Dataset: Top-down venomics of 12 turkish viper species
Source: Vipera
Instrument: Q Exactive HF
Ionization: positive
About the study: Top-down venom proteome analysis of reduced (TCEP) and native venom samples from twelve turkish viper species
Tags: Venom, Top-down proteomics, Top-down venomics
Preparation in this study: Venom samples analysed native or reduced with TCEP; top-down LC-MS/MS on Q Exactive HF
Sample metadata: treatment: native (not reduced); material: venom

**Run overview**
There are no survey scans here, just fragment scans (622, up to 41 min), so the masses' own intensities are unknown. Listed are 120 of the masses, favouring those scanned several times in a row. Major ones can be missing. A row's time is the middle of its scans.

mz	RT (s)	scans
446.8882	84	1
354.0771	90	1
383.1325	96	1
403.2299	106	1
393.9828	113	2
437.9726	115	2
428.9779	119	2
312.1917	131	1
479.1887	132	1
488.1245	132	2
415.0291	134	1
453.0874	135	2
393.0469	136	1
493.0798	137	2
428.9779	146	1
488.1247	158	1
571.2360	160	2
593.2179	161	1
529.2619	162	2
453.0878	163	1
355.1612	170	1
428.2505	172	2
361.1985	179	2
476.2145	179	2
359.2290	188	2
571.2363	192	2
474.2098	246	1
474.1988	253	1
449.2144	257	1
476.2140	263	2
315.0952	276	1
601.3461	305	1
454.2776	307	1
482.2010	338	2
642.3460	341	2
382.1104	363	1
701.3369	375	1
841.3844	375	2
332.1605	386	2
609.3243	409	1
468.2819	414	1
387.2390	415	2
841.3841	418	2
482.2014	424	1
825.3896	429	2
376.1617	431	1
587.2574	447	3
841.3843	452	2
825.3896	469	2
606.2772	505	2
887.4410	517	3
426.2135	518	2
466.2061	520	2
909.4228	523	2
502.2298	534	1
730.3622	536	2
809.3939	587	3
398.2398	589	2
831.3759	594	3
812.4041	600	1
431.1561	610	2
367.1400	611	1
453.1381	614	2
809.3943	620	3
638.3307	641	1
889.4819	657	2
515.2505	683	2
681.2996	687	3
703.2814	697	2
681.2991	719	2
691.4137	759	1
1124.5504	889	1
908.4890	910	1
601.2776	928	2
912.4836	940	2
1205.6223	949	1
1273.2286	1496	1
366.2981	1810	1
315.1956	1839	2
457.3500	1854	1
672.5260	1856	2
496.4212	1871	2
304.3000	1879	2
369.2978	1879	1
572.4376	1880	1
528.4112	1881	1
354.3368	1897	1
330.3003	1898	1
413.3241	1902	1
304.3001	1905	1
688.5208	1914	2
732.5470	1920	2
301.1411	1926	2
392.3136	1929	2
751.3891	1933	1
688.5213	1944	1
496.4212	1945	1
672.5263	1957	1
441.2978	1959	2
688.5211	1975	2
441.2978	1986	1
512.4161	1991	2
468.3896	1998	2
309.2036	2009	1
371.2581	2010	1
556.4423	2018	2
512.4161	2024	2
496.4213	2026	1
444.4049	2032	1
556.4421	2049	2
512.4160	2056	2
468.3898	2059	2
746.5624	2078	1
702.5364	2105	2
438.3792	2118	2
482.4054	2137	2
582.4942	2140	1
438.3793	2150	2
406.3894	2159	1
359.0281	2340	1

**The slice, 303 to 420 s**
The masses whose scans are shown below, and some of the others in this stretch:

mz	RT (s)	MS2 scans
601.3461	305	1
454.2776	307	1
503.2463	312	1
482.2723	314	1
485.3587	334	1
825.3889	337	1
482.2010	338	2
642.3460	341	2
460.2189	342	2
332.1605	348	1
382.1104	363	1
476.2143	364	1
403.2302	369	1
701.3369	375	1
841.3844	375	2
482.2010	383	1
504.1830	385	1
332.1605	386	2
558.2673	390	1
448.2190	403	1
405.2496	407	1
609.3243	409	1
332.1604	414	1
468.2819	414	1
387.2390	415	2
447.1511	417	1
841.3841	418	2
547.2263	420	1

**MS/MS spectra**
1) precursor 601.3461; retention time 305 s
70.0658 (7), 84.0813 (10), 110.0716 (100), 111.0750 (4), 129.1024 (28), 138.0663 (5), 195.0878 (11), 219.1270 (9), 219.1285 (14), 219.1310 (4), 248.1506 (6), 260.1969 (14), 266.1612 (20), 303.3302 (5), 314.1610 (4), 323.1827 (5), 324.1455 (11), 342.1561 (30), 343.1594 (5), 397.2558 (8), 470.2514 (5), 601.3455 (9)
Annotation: C29H45N8O6+; most likely C29H44N8O6 as [M+H]+. No structure assigned. (p = 0.99). Class: Polypeptides.
Peak formulas, by exact mass:
  70.0658: C4H8N+
  84.0813: C5H10N+
  110.0716: C5H8N3+
  129.1024: C6H13N2O+
  138.0663: C6H8N3O+
  260.1969: C12H26N3O3+
  314.1610: C15H24NO6+
  324.1455: C16H22NO6+
  342.1561: C15H18N8O2+•
  470.2514: C23H32N7O4+
  601.3455: C29H45N8O6+ precursor

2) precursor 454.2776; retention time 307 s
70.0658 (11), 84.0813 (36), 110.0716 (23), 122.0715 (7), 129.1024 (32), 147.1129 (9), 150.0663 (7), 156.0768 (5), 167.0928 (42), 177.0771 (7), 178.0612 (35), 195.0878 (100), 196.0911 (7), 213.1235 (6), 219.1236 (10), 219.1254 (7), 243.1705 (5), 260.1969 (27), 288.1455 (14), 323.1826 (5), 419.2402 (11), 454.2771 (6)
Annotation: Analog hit: glycyl-l-histidyl-l-lysine | NCCCCC(NC(=O)C(Cc1c[nH]cn1)NC(=O)CN)C(=O)O | [M+H]+ | delta +113.0841 | +C6H11NO. Likely C20H35N7O5, observed as [M+H]+. The link is tentative.
Peak formulas, by exact mass:
  84.0813: C5H10N+
  110.0716: C5H8N3+
  122.0715: C6H8N3+
  129.1024: C6H13N2O+
  147.1129: C6H15N2O2+
  150.0663: C7H8N3O+
  156.0768: C6H10N3O2+
  178.0612: C8H8N3O2+
  195.0878: C8H11N4O2+
  243.1705: C12H23N2O3+
  260.1969: C12H26N3O3+
  454.2771: C20H36N7O5+ precursor

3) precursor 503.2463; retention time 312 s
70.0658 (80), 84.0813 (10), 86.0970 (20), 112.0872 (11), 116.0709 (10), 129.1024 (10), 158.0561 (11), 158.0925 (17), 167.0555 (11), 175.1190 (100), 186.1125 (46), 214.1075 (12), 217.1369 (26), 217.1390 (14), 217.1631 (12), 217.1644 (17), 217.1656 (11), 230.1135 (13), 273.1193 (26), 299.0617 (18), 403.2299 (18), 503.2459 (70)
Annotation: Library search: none. Formula: undetermined. Fragments with one fitting formula: 158.0925 C6H12N3O2+, 129.1024 C6H13N2O+, 116.0709 C5H10NO2+, 112.0872 C5H10N3+, 86.0970 C5H12N+, 84.0813 C5H10N+, 70.0658 C4H8N+. Often a marker: 86.0970 (leucine or isoleucine immonium), 70.0658 (proline immonium); isomers are possible.

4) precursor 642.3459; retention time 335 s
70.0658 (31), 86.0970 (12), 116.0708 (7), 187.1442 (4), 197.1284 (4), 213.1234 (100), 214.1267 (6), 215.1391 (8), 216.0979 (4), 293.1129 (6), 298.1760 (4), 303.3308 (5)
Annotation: Best ion formula, uncertain: C28H48N7O10+. (p = 0.51).
Peak formulas, by exact mass:
  70.0658: C4H8N+
  86.0970: C5H12N+
  116.0708: C5H10NO2+
  187.1442: C9H19N2O2+
  197.1284: C10H17N2O2+
  213.1234: C10H17N2O3+
  215.1391: C10H19N2O3+
  216.0979: C8H14N3O4+

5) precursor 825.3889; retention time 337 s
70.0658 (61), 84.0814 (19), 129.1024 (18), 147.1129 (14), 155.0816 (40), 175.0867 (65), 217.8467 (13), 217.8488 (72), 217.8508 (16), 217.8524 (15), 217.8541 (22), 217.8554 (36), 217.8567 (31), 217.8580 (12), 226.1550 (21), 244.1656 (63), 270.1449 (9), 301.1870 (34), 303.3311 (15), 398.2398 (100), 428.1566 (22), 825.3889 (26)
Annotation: C38H53N10O11+; most likely C38H52N10O11 as [M+H]+. No structure assigned. (p = 0.78).
Peak formulas, by exact mass:
  70.0658: C4H8N+
  84.0814: C5H10N+
  129.1024: C6H13N2O+
  147.1129: C6H15N2O2+
  155.0816: C7H11N2O2+
  175.0867: C10H11N2O+
  226.1550: C11H20N3O2+
  244.1656: C11H22N3O3+
  301.1870: C11H23N7O3+•
  398.2398: C17H36NO9+
  428.1566: C19H26NO10+
  825.3889: C38H53N10O11+ precursor

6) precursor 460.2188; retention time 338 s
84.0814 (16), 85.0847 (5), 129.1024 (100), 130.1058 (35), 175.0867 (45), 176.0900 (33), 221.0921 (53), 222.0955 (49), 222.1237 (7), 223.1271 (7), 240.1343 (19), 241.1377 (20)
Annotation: The ion is C22H30N5O6+. (p = 0.92). Class: Carboxylic acids and derivatives.
Peak formulas, by exact mass:
  84.0814: C5H10N+
  129.1024: C6H13N2O+
  175.0867: C10H11N2O+
  221.0921: C11H13N2O3+
  222.1237: C11H16N3O2+
  240.1343: C11H18N3O3+

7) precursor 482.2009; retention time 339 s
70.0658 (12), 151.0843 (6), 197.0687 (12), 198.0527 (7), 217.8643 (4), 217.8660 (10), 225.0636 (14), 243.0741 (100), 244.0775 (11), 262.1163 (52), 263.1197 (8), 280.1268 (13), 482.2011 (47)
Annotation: C22H29N5NaO6+; most likely C22H29N5O6 as [M+Na]+. No structure assigned. (p = 0.94). Class: Carboxylic acids and derivatives.
Peak formulas, by exact mass:
  70.0658: C4H8N+
  151.0843: C6H12N2NaO+
  197.0687: C10H10N2NaO+
  198.0527: C10H9NNaO2+
  482.2011: C22H29N5NaO6+ precursor
Possible structures for C22H29N5O6 [M+Na]+ (probability):
  22% NCCCCC(NC(=O)C1CCC(=O)N1)C(=O)NC(Cc1c[nH]c2ccc(O)cc12)C(=O)O (in silico)
  78% something else

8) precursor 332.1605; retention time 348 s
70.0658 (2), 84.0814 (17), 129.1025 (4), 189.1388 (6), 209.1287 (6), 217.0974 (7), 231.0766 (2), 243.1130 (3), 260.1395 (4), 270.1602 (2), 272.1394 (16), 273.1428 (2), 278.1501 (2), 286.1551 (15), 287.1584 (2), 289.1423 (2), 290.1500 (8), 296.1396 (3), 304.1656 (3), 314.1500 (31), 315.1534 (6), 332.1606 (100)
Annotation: C17H22N3O4+; most likely C17H21N3O4 as [M+H]+. No structure assigned. (p = 0.82).
Peak formulas, by exact mass:
  70.0658: C4H8N+
  84.0814: C5H10N+
  129.1025: C6H13N2O+
  189.1388: C12H17N2+
  209.1287: C11H17N2O2+
  217.0974: C12H13N2O2+
  231.0766: C12H11N2O3+
  243.1130: C14H15N2O2+ (loss of C3H7NO2)
  260.1395: C14H18N3O2+ (loss of C3H4O2)
  270.1602: C16H20N3O+ (loss of CH2O3)
  272.1394: C15H18N3O2+ (loss of C2H4O2)
  278.1501: C14H20N3O3+ (loss of C3H2O)
  286.1551: C16H20N3O2+ (loss of CH2O2)
  290.1500: C15H20N3O3+ (loss of C2H2O)
  296.1396: C17H18N3O2+ (loss of 2 H2O)
  332.1606: C17H22N3O4+ precursor

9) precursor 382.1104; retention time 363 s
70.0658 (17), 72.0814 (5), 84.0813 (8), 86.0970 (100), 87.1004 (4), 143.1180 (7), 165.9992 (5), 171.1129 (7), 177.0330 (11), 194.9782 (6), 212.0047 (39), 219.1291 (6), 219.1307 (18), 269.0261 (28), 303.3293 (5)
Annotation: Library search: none. Formula: undetermined. Fragments with one fitting formula: 143.1180 C7H15N2O+, 86.0970 C5H12N+, 84.0813 C5H10N+, 72.0814 C4H10N+, 70.0658 C4H8N+. Often a marker: 86.0970 (leucine or isoleucine immonium), 70.0658 (proline immonium); isomers are possible.

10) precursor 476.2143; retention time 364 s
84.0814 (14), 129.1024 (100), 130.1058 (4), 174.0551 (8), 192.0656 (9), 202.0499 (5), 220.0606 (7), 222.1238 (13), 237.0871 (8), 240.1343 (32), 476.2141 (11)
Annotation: Best ion formula, uncertain: C22H30N5O7+. (p = 0.71).
Peak formulas, by exact mass:
  84.0814: C5H10N+
  129.1024: C6H13N2O+
  174.0551: C10H8NO2+
  192.0656: C10H10NO3+
  202.0499: C11H8NO3+
  220.0606: C11H10NO4+
  222.1238: C11H16N3O2+
  237.0871: C11H13N2O4+
  240.1343: C11H18N3O3+
  476.2141: C22H30N5O7+ precursor

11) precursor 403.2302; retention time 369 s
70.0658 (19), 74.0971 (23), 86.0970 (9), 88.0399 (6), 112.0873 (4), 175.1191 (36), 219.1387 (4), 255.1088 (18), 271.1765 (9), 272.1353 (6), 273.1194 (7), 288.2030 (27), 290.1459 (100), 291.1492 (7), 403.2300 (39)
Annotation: The ion is C16H31N6O6+.

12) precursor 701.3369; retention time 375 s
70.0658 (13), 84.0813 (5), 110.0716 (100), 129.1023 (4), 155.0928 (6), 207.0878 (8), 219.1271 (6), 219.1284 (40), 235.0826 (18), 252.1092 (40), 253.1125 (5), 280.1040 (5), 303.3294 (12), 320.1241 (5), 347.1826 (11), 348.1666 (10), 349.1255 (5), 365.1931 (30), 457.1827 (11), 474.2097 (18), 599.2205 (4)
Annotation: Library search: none. Formula: undetermined. Fragments with one fitting formula: 110.0716 C5H8N3+, 70.0658 C4H8N+. Often a marker: 110.0716 (histidine immonium); isomers are possible.

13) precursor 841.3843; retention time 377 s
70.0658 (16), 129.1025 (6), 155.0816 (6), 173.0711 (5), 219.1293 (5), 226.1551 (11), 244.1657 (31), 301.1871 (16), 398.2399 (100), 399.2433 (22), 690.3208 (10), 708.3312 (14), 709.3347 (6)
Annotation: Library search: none. Formula: undetermined. Fragments with one fitting formula: 173.0711 C10H9N2O+, 155.0816 C7H11N2O2+, 129.1025 C6H13N2O+, 70.0658 C4H8N+. Often a marker: 70.0658 (proline immonium); isomers are possible.

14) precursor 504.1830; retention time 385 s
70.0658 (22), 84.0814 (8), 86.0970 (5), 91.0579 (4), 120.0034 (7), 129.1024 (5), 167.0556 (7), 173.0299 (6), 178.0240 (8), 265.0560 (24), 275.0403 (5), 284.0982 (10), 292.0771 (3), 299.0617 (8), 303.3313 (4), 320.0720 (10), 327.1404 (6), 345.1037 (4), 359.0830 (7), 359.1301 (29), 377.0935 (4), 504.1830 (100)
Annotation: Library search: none. Formula: undetermined. Fragments with one fitting formula: 129.1024 C6H13N2O+, 86.0970 C5H12N+, 84.0814 C5H10N+, 70.0658 C4H8N+. Often a marker: 86.0970 (leucine or isoleucine immonium), 84.0814 (lysine or pipecolate immonium), 70.0658 (proline immonium); isomers are possible.

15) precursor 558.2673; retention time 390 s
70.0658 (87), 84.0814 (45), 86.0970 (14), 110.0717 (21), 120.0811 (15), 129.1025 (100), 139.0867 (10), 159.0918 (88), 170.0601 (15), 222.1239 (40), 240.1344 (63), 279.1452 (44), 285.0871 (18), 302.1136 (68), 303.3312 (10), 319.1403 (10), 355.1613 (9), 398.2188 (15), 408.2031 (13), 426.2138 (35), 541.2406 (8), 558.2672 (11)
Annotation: C26H36N7O7+; most likely C26H35N7O7 as [M+H]+. No structure assigned. (p = 0.77).
Peak formulas, by exact mass:
  70.0658: C4H8N+
  84.0814: C5H10N+
  86.0970: C5H12N+
  110.0717: C5H8N3+
  120.0811: C8H10N+
  129.1025: C6H13N2O+
  139.0867: C7H11N2O+
  159.0918: C10H11N2+
  170.0601: C11H8NO+
  222.1239: C11H16N3O2+
  240.1344: C11H18N3O3+
  285.0871: C15H13N2O4+
  302.1136: C13H14N6O3+•
  398.2188: C20H32NO7+
  408.2031: C21H30NO7+
  426.2138: C19H30N4O7+•
  558.2672: C26H36N7O7+ precursor

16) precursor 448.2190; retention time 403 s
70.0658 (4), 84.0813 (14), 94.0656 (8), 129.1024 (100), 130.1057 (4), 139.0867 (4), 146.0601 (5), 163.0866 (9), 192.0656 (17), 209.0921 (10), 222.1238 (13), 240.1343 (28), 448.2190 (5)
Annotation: C21H30N5O6+; most likely C21H29N5O6 as [M+H]+. No structure assigned. (p = 0.95).
Peak formulas, by exact mass:
  70.0658: C4H8N+
  84.0813: C5H10N+
  94.0656: C6H8N+
  129.1024: C6H13N2O+
  139.0867: C7H11N2O+
  146.0601: C9H8NO+
  163.0866: C9H11N2O+
  192.0656: C10H10NO3+
  209.0921: C10H13N2O3+
  222.1238: C11H16N3O2+
  240.1343: C11H18N3O3+
  448.2190: C21H30N5O6+ precursor
Possible structures for C21H29N5O6 [M+H]+ (probability):
  16% NCCCCC(NC(=O)C1CCC(=O)N1)C(=O)NC(CC(=O)c1ccccc1N)C(=O)O (in silico)
  84% something else

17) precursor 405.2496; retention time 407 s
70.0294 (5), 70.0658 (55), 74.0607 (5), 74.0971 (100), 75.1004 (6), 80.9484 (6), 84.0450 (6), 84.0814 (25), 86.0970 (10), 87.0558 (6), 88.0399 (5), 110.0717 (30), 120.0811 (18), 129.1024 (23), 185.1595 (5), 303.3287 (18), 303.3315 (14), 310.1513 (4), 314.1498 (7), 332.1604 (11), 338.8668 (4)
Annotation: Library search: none. Tentative formulas, best first: C21H33N4O4+, score 0.44. Fragments with one fitting formula: 129.1024 C6H13N2O+, 120.0811 C8H10N+, 110.0717 C5H8N3+, 87.0558 C3H7N2O+, 86.0970 C5H12N+, 84.0814 C5H10N+, 84.0450 C4H6NO+, 74.0971 C4H12N+, 74.0607 C3H8NO+, 70.0658 C4H8N+, 70.0294 C3H4NO+. Often a marker: 120.0811 (phenylalanine immonium), 110.0717 (histidine immonium), 84.0814 (lysine or pipecolate immonium); isomers are possible.

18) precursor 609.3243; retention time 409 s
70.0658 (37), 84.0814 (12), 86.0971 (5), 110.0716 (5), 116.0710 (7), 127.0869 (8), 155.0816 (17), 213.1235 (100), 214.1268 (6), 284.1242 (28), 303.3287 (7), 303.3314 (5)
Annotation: C28H45N6O9+; most likely C28H44N6O9 as [M+H]+. No structure assigned. (p = 0.97). Class: Polypeptides.
Peak formulas, by exact mass:
  70.0658: C4H8N+
  84.0814: C5H10N+
  86.0971: C5H12N+
  110.0716: C5H8N3+
  116.0710: C5H10NO2+
  127.0869: C6H11N2O+
  155.0816: C7H11N2O2+
  213.1235: C10H17N2O3+
  284.1242: C12H18N3O5+

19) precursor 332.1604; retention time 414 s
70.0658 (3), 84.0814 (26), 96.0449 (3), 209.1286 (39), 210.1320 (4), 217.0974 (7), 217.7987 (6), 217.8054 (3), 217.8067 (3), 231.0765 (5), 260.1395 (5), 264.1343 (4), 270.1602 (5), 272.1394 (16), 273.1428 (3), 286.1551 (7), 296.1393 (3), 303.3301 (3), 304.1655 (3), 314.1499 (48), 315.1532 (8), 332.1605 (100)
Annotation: C17H22N3O4+; most likely C17H21N3O4 as [M+H]+. No structure assigned. (p = 0.82).
Peak formulas, by exact mass:
  70.0658: C4H8N+
  84.0814: C5H10N+
  96.0449: C5H6NO+
  209.1286: C11H17N2O2+
  217.0974: C12H13N2O2+
  231.0765: C12H11N2O3+
  260.1395: C14H18N3O2+ (loss of C3H4O2)
  264.1343: C13H18N3O3+ (loss of C4H4O)
  270.1602: C16H20N3O+ (loss of CH2O3)
  272.1394: C15H18N3O2+ (loss of C2H4O2)
  286.1551: C16H20N3O2+ (loss of CH2O2)
  332.1605: C17H22N3O4+ precursor

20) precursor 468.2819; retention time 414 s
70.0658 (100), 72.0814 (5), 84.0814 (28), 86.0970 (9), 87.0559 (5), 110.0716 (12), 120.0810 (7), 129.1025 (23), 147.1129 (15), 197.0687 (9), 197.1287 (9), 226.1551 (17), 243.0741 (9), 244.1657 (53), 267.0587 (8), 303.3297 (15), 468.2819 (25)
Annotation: C22H38N5O6+; most likely C22H37N5O6 as [M+H]+. No structure assigned. (p = 0.95). Class: Polypeptides.
Peak formulas, by exact mass:
  70.0658: C4H8N+
  72.0814: C4H10N+
  84.0814: C5H10N+
  86.0970: C5H12N+
  87.0559: C3H7N2O+
  110.0716: C5H8N3+
  120.0810: C8H10N+
  129.1025: C6H13N2O+
  147.1129: C6H15N2O2+
  197.1287: C10H17N2O2+
  226.1551: C11H20N3O2+
  243.0741: C8H11N4O5+
  244.1657: C11H22N3O3+
  468.2819: C22H38N5O6+ precursor
Possible structures for C22H37N5O6 [M+H]+ (probability):
  12% CC(C)CC(NC(=O)C1CCC(=O)N1)C(=O)N1CCCC1C(=O)NC(CCCCN)C(=O)O (in silico)
  6% CCC(C)C(NC(=O)C1CCC(=O)N1)C(=O)N1CCCC1C(=O)NC(CCCCN)C(=O)O (in silico)
  82% something else

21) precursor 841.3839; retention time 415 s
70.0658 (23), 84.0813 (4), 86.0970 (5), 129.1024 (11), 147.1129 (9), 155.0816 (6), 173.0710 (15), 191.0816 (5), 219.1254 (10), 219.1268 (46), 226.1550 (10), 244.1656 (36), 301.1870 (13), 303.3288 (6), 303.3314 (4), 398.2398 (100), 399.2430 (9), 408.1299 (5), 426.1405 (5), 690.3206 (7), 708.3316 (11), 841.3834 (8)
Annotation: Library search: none. Formula: undetermined. Fragments with one fitting formula: 155.0816 C7H11N2O2+, 147.1129 C6H15N2O2+, 129.1024 C6H13N2O+, 86.0970 C5H12N+, 70.0658 C4H8N+. Often a marker: 70.0658 (proline immonium); isomers are possible.

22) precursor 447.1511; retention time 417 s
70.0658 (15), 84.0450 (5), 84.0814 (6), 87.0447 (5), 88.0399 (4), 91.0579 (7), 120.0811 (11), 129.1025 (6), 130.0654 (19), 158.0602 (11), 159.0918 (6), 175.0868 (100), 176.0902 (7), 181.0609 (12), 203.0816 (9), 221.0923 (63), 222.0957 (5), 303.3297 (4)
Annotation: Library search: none. Formula: undetermined. Fragments with one fitting formula: 159.0918 C10H11N2+, 158.0602 C10H8NO+, 130.0654 C9H8N+, 129.1025 C6H13N2O+, 120.0811 C8H10N+, 84.0814 C5H10N+, 84.0450 C4H6NO+, 70.0658 C4H8N+. Often a marker: 130.0654 (indole methylene); isomers are possible.

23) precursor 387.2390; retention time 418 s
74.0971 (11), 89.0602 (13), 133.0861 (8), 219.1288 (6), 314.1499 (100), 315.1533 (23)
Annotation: Best ion formula, uncertain: C21H31N4O3+.

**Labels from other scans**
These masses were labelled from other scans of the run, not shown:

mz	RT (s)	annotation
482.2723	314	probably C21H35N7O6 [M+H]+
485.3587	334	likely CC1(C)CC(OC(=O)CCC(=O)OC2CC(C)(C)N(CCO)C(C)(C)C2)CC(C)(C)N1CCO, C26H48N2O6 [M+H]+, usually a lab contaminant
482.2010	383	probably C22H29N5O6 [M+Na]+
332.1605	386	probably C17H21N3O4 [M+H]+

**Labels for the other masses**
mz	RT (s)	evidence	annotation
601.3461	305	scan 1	probably C29H44N8O6 [M+H]+
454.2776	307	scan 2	probably C20H35N7O5 [M+H]+
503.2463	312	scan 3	unknown
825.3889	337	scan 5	probably C38H52N10O11 [M+H]+
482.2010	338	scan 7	probably C22H29N5O6 [M+Na]+
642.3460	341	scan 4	tentatively C28H48N7O10+
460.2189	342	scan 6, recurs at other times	C22H30N5O6+ (perhaps background, or a peak's tail)
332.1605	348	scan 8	probably C17H21N3O4 [M+H]+
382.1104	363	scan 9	unknown
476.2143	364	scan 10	tentatively C22H30N5O7+
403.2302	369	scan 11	probably C16H31N6O6+
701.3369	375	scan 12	unknown
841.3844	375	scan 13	unknown
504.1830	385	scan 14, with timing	probably [M+2Na-H]+ of the molecule that gives 482.2010 (C22H29N5O6)
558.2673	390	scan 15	probably C26H35N7O7 [M+H]+
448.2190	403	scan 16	probably C21H29N5O6 [M+H]+
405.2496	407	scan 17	unknown
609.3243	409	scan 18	probably C28H44N6O9 [M+H]+
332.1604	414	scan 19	probably C17H21N3O4 [M+H]+
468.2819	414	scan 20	probably C22H37N5O6 [M+H]+
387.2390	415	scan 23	tentatively C21H31N4O3+
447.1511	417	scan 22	unknown
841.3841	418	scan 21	unknown
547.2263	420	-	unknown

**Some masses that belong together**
- At 383 s, 2 masses probably come from one molecule, C22H29N5O6: 482.2010 [M+Na]+ and 504.1830 [M+2Na-H]+.